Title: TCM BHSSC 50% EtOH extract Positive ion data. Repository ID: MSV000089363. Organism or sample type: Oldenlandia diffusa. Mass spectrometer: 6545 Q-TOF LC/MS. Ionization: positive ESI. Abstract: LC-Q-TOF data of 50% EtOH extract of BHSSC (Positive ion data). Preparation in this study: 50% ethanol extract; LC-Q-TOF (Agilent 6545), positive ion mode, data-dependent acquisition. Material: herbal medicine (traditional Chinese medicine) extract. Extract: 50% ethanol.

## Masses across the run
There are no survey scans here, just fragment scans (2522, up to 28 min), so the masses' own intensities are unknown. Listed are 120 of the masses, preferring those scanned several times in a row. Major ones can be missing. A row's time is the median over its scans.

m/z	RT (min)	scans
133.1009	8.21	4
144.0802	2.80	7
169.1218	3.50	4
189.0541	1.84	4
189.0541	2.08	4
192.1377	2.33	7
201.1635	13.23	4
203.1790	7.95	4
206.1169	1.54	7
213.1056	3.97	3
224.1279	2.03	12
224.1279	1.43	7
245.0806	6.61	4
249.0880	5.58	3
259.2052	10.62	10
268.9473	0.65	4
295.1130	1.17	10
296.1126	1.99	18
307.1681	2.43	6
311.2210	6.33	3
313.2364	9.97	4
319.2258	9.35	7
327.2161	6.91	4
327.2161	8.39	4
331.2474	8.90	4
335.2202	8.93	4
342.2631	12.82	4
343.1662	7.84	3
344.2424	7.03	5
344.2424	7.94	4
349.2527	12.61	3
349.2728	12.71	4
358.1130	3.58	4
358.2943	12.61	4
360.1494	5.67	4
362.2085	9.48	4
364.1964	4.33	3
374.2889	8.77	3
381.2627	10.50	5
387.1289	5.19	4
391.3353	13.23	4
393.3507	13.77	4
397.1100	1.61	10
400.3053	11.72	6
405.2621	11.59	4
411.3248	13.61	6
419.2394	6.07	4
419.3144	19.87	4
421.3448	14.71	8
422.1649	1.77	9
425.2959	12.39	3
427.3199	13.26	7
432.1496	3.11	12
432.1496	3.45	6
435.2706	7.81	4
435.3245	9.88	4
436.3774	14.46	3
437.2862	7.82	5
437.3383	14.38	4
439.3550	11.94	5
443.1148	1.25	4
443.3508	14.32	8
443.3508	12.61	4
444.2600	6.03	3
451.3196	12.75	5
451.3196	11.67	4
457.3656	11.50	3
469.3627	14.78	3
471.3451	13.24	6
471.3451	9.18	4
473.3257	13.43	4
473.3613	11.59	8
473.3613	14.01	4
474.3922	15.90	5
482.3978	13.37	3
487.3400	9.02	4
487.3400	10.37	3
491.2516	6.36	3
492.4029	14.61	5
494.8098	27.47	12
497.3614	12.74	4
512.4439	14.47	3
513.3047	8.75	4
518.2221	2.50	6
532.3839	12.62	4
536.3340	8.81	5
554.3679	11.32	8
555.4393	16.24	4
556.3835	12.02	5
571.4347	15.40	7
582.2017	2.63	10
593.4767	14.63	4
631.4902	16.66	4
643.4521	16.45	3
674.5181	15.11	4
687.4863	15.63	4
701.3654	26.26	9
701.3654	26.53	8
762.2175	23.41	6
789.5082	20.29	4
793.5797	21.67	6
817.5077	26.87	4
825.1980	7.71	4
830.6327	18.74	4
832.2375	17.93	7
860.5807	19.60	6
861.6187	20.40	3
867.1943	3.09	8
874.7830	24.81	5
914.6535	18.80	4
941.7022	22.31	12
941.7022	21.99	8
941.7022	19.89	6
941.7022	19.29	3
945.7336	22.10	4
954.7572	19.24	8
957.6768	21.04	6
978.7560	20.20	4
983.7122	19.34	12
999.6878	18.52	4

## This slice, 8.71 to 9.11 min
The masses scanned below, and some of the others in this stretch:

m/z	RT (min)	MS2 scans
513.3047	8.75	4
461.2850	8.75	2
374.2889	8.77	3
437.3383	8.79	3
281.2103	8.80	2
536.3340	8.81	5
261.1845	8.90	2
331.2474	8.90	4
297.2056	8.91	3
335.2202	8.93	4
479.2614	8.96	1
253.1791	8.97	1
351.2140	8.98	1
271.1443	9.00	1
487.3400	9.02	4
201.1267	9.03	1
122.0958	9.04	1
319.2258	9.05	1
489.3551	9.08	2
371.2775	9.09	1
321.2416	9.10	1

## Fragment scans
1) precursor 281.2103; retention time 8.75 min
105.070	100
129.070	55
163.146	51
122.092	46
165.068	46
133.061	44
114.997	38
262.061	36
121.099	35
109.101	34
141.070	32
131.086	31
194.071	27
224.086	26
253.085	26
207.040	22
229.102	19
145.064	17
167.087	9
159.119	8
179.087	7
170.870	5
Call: Best ion formula, uncertain: C17H29O3+. Some main peaks are unassigned, so the spectrum may be mixed.

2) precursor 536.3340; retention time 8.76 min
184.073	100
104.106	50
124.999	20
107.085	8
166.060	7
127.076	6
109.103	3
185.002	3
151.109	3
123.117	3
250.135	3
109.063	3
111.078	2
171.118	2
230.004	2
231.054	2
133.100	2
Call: Probably PC 18:1, C26H50NO8P, as [M+H]+. Confidence 0.84.
Peaks:
104.106 C5H14NO+
107.085 C8H11+
124.999 C2H6O4P+
127.076 C7H11O2+
184.073 C5H15NO4P+

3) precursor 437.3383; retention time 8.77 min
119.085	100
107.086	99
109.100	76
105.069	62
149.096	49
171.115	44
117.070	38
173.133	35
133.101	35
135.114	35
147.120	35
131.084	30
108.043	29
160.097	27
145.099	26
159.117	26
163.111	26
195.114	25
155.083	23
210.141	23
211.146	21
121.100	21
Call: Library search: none. No confident formula. Low-mass fragments fit 173.133 C13H17+, 159.117 C12H15+, 149.096 C10H13O+, 117.070 C9H9+, 107.086 C8H11+, 105.069 C8H9+.

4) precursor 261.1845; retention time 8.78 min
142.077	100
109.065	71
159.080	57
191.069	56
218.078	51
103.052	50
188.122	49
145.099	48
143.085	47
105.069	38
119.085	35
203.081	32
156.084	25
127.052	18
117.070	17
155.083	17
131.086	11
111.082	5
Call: Best ion formula, uncertain: C17H25O2+. Confidence 0.66.
Peaks:
105.069 C8H9+
109.065 C7H9O+
117.070 C9H9+
119.085 C9H11+
127.052 C10H7+
131.086 C10H11+
143.085 C11H11+
159.080 C11H11O+
Candidates for C17H24O2 [M+H]+, with the chance of each:
0.37 CCCC=C(C)C1=CCC2CC=CC(OC(C)=O)C12
0.63 not listed

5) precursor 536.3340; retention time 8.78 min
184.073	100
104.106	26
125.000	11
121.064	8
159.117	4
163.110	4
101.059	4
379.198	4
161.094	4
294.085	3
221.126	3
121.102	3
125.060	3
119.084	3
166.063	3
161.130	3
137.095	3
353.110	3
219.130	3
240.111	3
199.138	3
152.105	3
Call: Tentatively the lipid PC 18:1 (C26H50NO8P, [M+H]+). Confidence 0.59.
Peaks:
104.106 C5H14NO+
121.064 C8H9O+
125.000 C2H6O4P+
159.117 C12H15+
184.073 C5H15NO4P+

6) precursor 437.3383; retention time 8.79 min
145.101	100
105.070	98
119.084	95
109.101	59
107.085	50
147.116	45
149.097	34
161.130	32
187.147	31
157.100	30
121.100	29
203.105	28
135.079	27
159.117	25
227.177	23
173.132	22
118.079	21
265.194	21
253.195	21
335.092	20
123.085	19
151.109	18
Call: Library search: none. Candidate ion formulas, none certain: C30H45O2+ 0.19. Low-mass fragments fit 173.132 C13H17+, 159.117 C12H15+, 147.116 C11H15+, 145.101 C11H13+, 109.101 C8H13+, 105.070 C8H9+.

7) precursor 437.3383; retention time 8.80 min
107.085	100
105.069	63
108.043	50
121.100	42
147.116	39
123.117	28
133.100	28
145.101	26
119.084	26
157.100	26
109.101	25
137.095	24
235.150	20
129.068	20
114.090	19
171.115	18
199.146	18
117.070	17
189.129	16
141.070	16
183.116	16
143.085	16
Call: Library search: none. Candidate ion formulas, none certain: C25H45N2O4+ 0.37. Low-mass fragments fit 147.116 C11H15+, 145.101 C11H13+, 143.085 C11H11+, 141.070 C11H9+, 123.117 C9H15+, 117.070 C9H9+, 109.101 C8H13+.

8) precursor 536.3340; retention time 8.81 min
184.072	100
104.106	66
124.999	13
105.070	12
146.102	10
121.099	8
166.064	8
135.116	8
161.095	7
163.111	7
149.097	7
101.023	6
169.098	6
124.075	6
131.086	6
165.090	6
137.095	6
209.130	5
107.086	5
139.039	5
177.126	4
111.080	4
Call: Best ion formula, uncertain: C26H51NO8P+. Confidence 0.57. Class: Glycerophospholipids.
Peaks:
101.023 C4H5O3+
104.106 C5H14NO+
105.070 C8H9+
107.086 C8H11+
111.080 C7H11O+
124.075 C7H10NO+
124.999 C2H6O4P+
131.086 C10H11+
135.116 C10H15+
137.095 C9H13O+
139.039 C7H7O3+
161.095 C11H13O+
163.111 C11H15O+
165.090 C10H13O2+
166.064 C12H8N+
169.098 C6H18O3P+
177.126 C12H17O+
184.072 C5H15NO4P+
209.130 C9H22O3P+

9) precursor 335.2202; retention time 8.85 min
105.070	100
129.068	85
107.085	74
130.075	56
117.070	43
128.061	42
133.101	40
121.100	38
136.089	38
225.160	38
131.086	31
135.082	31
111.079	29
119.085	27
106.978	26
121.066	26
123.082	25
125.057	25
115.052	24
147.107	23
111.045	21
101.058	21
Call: Ion C20H31O4+, likely [M+H]+ of C20H30O4; structure open. Confidence 0.75.
Peaks:
101.058 C5H9O2+
105.070 C8H9+
107.085 C8H11+
111.045 C6H7O2+
111.079 C7H11O+
117.070 C9H9+
119.085 C9H11+
121.066 C8H9O+
131.086 C10H11+

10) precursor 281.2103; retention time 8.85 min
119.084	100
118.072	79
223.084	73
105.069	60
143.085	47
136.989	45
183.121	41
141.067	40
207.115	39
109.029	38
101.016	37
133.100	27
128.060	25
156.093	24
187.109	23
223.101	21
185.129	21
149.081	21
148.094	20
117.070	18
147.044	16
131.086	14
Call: Best ion formula, uncertain: C17H29O3+. Some main peaks are unassigned, so the spectrum may be mixed.

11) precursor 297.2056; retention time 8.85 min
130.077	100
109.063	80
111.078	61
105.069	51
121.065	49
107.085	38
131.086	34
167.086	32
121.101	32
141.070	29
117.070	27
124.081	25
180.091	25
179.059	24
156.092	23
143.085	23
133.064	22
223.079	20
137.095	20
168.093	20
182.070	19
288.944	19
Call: Best ion formula, uncertain: C17H29O4+. Another ion of the same compound would help confirm this. Confidence 0.79.
Peaks:
105.069 C8H9+
107.085 C8H11+
109.063 C7H9O+
117.070 C9H9+
121.065 C8H9O+
131.086 C10H11+
133.064 C9H9O+
137.095 C9H13O+
141.070 C11H9+
143.085 C11H11+

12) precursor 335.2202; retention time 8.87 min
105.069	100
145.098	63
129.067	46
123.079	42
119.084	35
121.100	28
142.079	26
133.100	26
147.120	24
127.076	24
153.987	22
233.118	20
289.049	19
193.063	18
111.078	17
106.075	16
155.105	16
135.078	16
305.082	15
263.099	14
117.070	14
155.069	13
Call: Ion C20H31O4+, likely [M+H]+ of C20H30O4; structure open. Some main peaks are unassigned, so the spectrum may be mixed.

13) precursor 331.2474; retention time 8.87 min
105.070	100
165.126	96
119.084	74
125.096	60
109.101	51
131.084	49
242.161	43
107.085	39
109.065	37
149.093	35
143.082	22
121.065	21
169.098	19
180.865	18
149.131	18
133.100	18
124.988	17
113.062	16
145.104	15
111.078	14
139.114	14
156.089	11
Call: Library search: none. Candidate ion formulas, none certain: C18H35O5+ 0.60. The first would be C18H34O5 as [M+H]+. Assuming C18H35O5+: assigned product ions: 165.126 C11H17O+, 149.131 C11H17+, 131.084 C10H11+, 125.096 C8H13O+, 121.065 C8H9O+, 119.084 C9H11+, 109.101 C8H13+, 109.065 C7H9O+, 107.085 C8H11+, 105.070 C8H9+.

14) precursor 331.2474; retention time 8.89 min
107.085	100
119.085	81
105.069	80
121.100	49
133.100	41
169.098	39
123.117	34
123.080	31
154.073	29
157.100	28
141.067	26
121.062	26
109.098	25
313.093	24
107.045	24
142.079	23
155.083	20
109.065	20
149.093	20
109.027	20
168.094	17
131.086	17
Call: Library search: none. Candidate ion formulas, none certain: C18H35O5+ 0.42. Low-mass fragments fit 157.100 C12H13+, 131.086 C10H11+, 123.117 C9H15+, 119.085 C9H11+, 107.085 C8H11+, 105.069 C8H9+.

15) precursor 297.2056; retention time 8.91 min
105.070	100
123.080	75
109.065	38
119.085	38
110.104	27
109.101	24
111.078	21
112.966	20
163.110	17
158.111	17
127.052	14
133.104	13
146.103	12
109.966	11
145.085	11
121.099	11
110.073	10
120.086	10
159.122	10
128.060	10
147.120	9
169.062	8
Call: Best ion formula, uncertain: C17H29O4+. Confidence 0.59.
Peaks:
105.070 C8H9+
109.065 C7H9O+
109.101 C8H13+
119.085 C9H11+
123.080 C8H11O+
127.052 C10H7+
145.085 C7H13O3+
163.110 C11H15O+

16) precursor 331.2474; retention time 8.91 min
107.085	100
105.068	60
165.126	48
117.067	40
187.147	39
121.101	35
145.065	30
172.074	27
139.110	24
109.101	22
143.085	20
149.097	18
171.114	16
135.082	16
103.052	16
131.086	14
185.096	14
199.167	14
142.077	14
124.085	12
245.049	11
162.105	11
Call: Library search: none. Candidate ion formulas, none certain: C18H35O5+ 0.33. Low-mass fragments fit 143.085 C11H11+, 131.086 C10H11+, 109.101 C8H13+.

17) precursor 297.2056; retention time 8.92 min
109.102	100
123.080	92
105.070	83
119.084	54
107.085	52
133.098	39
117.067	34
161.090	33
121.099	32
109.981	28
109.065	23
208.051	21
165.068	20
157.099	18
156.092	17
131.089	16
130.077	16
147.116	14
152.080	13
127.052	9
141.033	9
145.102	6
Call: Best ion formula, uncertain: C17H29O4+. Confidence 0.70.
Peaks:
105.070 C8H9+
107.085 C8H11+
109.065 C7H9O+
109.102 C8H13+
119.084 C9H11+
123.080 C8H11O+
145.102 C11H13+
147.116 C11H15+

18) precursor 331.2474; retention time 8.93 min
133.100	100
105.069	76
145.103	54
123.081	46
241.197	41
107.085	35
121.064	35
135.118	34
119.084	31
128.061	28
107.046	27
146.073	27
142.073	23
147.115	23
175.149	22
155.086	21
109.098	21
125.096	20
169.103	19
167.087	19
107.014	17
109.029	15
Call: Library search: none. No confident formula. Low-mass fragments fit 123.081 C8H11O+, 109.029 C6H5O2+.

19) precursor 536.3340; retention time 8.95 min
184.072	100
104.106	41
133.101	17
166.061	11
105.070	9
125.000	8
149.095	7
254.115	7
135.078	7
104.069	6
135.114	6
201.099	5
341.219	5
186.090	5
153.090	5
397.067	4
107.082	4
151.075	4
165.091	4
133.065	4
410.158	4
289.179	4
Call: Tentatively the lipid LPC 18:2;O (C26H50NO8P, [M+H]+). Confidence 0.70.
Peaks:
104.069 C4H10NO2+
104.106 C5H14NO+
105.070 C8H9+
125.000 C2H6O4P+
133.065 C9H9O+
149.095 C10H13O+
151.075 C9H11O2+
153.090 C9H13O2+
165.091 C10H13O2+
184.072 C5H15NO4P+
186.090 C12H12NO+
289.179 C18H25O3+

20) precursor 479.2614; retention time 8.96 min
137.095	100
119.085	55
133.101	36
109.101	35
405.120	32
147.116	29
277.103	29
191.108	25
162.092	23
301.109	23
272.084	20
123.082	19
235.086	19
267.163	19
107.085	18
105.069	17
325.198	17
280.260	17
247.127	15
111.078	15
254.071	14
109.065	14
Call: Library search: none. No confident formula. Low-mass fragments fit 119.085 C9H11+, 109.101 C8H13+, 105.069 C8H9+.

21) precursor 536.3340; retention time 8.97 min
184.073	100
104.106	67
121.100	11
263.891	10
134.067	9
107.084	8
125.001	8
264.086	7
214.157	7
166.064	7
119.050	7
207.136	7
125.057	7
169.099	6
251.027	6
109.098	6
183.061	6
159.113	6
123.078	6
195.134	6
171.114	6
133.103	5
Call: Best ion formula, uncertain: C26H51NO8P+. Confidence 0.78. Class: Glycerophospholipids.
Peaks:
104.106 C5H14NO+
107.084 C8H11+
119.050 C8H7O+
125.001 C2H6O4P+
166.064 C12H8N+
169.099 C6H18O3P+
207.136 C13H19O2+
214.157 C15H20N+
264.086 C13H14NO5+

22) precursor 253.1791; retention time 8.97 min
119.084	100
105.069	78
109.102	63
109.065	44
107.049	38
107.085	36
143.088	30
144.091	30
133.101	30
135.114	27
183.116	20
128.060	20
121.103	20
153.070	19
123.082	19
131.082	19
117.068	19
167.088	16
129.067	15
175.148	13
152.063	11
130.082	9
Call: Ion formula C15H25O3+; adduct and structure open. Confidence 1.00.
Peaks:
105.069 C8H9+
107.049 C7H7O+
107.085 C8H11+
109.065 C7H9O+
117.068 C9H9+
119.084 C9H11+
175.148 C13H19+
183.116 C14H15+

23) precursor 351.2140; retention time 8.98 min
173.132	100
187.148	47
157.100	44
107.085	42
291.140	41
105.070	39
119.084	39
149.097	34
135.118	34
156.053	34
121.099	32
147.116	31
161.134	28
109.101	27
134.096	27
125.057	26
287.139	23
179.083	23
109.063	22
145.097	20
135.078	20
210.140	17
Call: Best ion formula, uncertain: C20H31O5+. Confidence 0.80.
Peaks:
105.070 C8H9+
107.085 C8H11+
109.063 C7H9O+
109.101 C8H13+
119.084 C9H11+
147.116 C11H15+
157.100 C12H13+
173.132 C13H17+
187.148 C14H19+

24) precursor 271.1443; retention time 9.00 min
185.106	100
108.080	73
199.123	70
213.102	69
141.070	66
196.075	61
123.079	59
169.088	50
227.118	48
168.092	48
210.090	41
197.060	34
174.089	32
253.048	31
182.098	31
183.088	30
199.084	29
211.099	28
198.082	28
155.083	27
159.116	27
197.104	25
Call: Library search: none. Candidate ion formulas, none certain: C16H19N2O2+ 0.71. The first would be C16H18N2O2 as [M+H]+. Assuming C16H19N2O2+: fragments: 227.118 C14H15N2O+, 213.102 C13H13N2O+, 210.090 C14H12NO+, 199.123 C13H15N2+, 199.084 C12H11N2O+, 197.060 C13H9O2+, 196.075 C13H10NO+, 185.106 C12H13N2+, 159.116 C12H15+, 141.070 C11H9+, 123.079 C8H11O+, 108.080 C7H10N+.

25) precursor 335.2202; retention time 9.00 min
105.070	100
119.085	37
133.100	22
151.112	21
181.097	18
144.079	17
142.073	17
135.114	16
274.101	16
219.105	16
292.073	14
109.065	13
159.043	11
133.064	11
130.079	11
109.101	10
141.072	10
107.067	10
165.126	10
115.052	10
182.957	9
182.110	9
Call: Ion C20H31O4+, likely [M+H]+ of C20H30O4; structure open. Confidence 0.77.
Peaks:
105.070 C8H9+
109.065 C7H9O+
109.101 C8H13+
119.085 C9H11+
133.064 C9H9O+
151.112 C10H15O+
159.043 C10H7O2+
165.126 C11H17O+
Candidates for C20H30O4 [M+H]+, with the chance of each:
0.17 11-epi-sinulariolide, C=C1C(=O)OC2(C)CCC1CC1OC1(C)CCC=C(C)CCC2O
0.04 C=C1C(=O)OC2C(C)CCCC(C)=CCCC(C)(O)C3CC1C2O3
0.79 not listed

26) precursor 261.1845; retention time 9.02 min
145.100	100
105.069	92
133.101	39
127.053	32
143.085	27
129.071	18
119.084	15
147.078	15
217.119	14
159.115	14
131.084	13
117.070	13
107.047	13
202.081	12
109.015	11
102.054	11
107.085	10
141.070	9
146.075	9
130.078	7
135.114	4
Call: Ion formula C17H25O2+; adduct and structure open. Confidence 0.94.
Peaks:
105.069 C8H9+
107.085 C8H11+
117.070 C9H9+
119.084 C9H11+
127.053 C10H7+
131.084 C10H11+
141.070 C11H9+
143.085 C11H11+
145.100 C11H13+

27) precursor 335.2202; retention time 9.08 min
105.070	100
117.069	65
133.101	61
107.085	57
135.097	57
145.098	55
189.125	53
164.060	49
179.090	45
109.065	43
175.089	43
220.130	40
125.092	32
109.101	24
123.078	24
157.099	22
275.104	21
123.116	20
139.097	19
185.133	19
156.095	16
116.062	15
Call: Ion C20H31O4+, likely [M+H]+ of C20H30O4; structure open. Some main peaks are unassigned, so the spectrum may be mixed.

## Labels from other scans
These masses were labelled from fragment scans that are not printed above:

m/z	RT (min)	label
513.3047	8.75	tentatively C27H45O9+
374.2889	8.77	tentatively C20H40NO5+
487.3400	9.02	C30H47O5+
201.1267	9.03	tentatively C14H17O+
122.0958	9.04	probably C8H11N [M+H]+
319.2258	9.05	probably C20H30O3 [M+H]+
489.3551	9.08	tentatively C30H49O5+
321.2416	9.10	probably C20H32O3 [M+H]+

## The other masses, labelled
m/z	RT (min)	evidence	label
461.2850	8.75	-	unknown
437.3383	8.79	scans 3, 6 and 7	unknown
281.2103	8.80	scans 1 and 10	tentatively C17H29O3+ (the spectrum may be mixed)
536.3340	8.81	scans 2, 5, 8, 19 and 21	likely PC 18:1, C26H50NO8P [M+H]+
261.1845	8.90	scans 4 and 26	tentatively C17H25O2+
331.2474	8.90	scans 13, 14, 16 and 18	unknown
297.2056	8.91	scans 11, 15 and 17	tentatively C17H29O4+
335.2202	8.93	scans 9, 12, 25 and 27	probably C20H30O4 [M+H]+
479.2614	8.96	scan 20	unknown
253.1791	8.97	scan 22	C15H25O3+
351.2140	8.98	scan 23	tentatively C20H31O5+
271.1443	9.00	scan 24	unknown
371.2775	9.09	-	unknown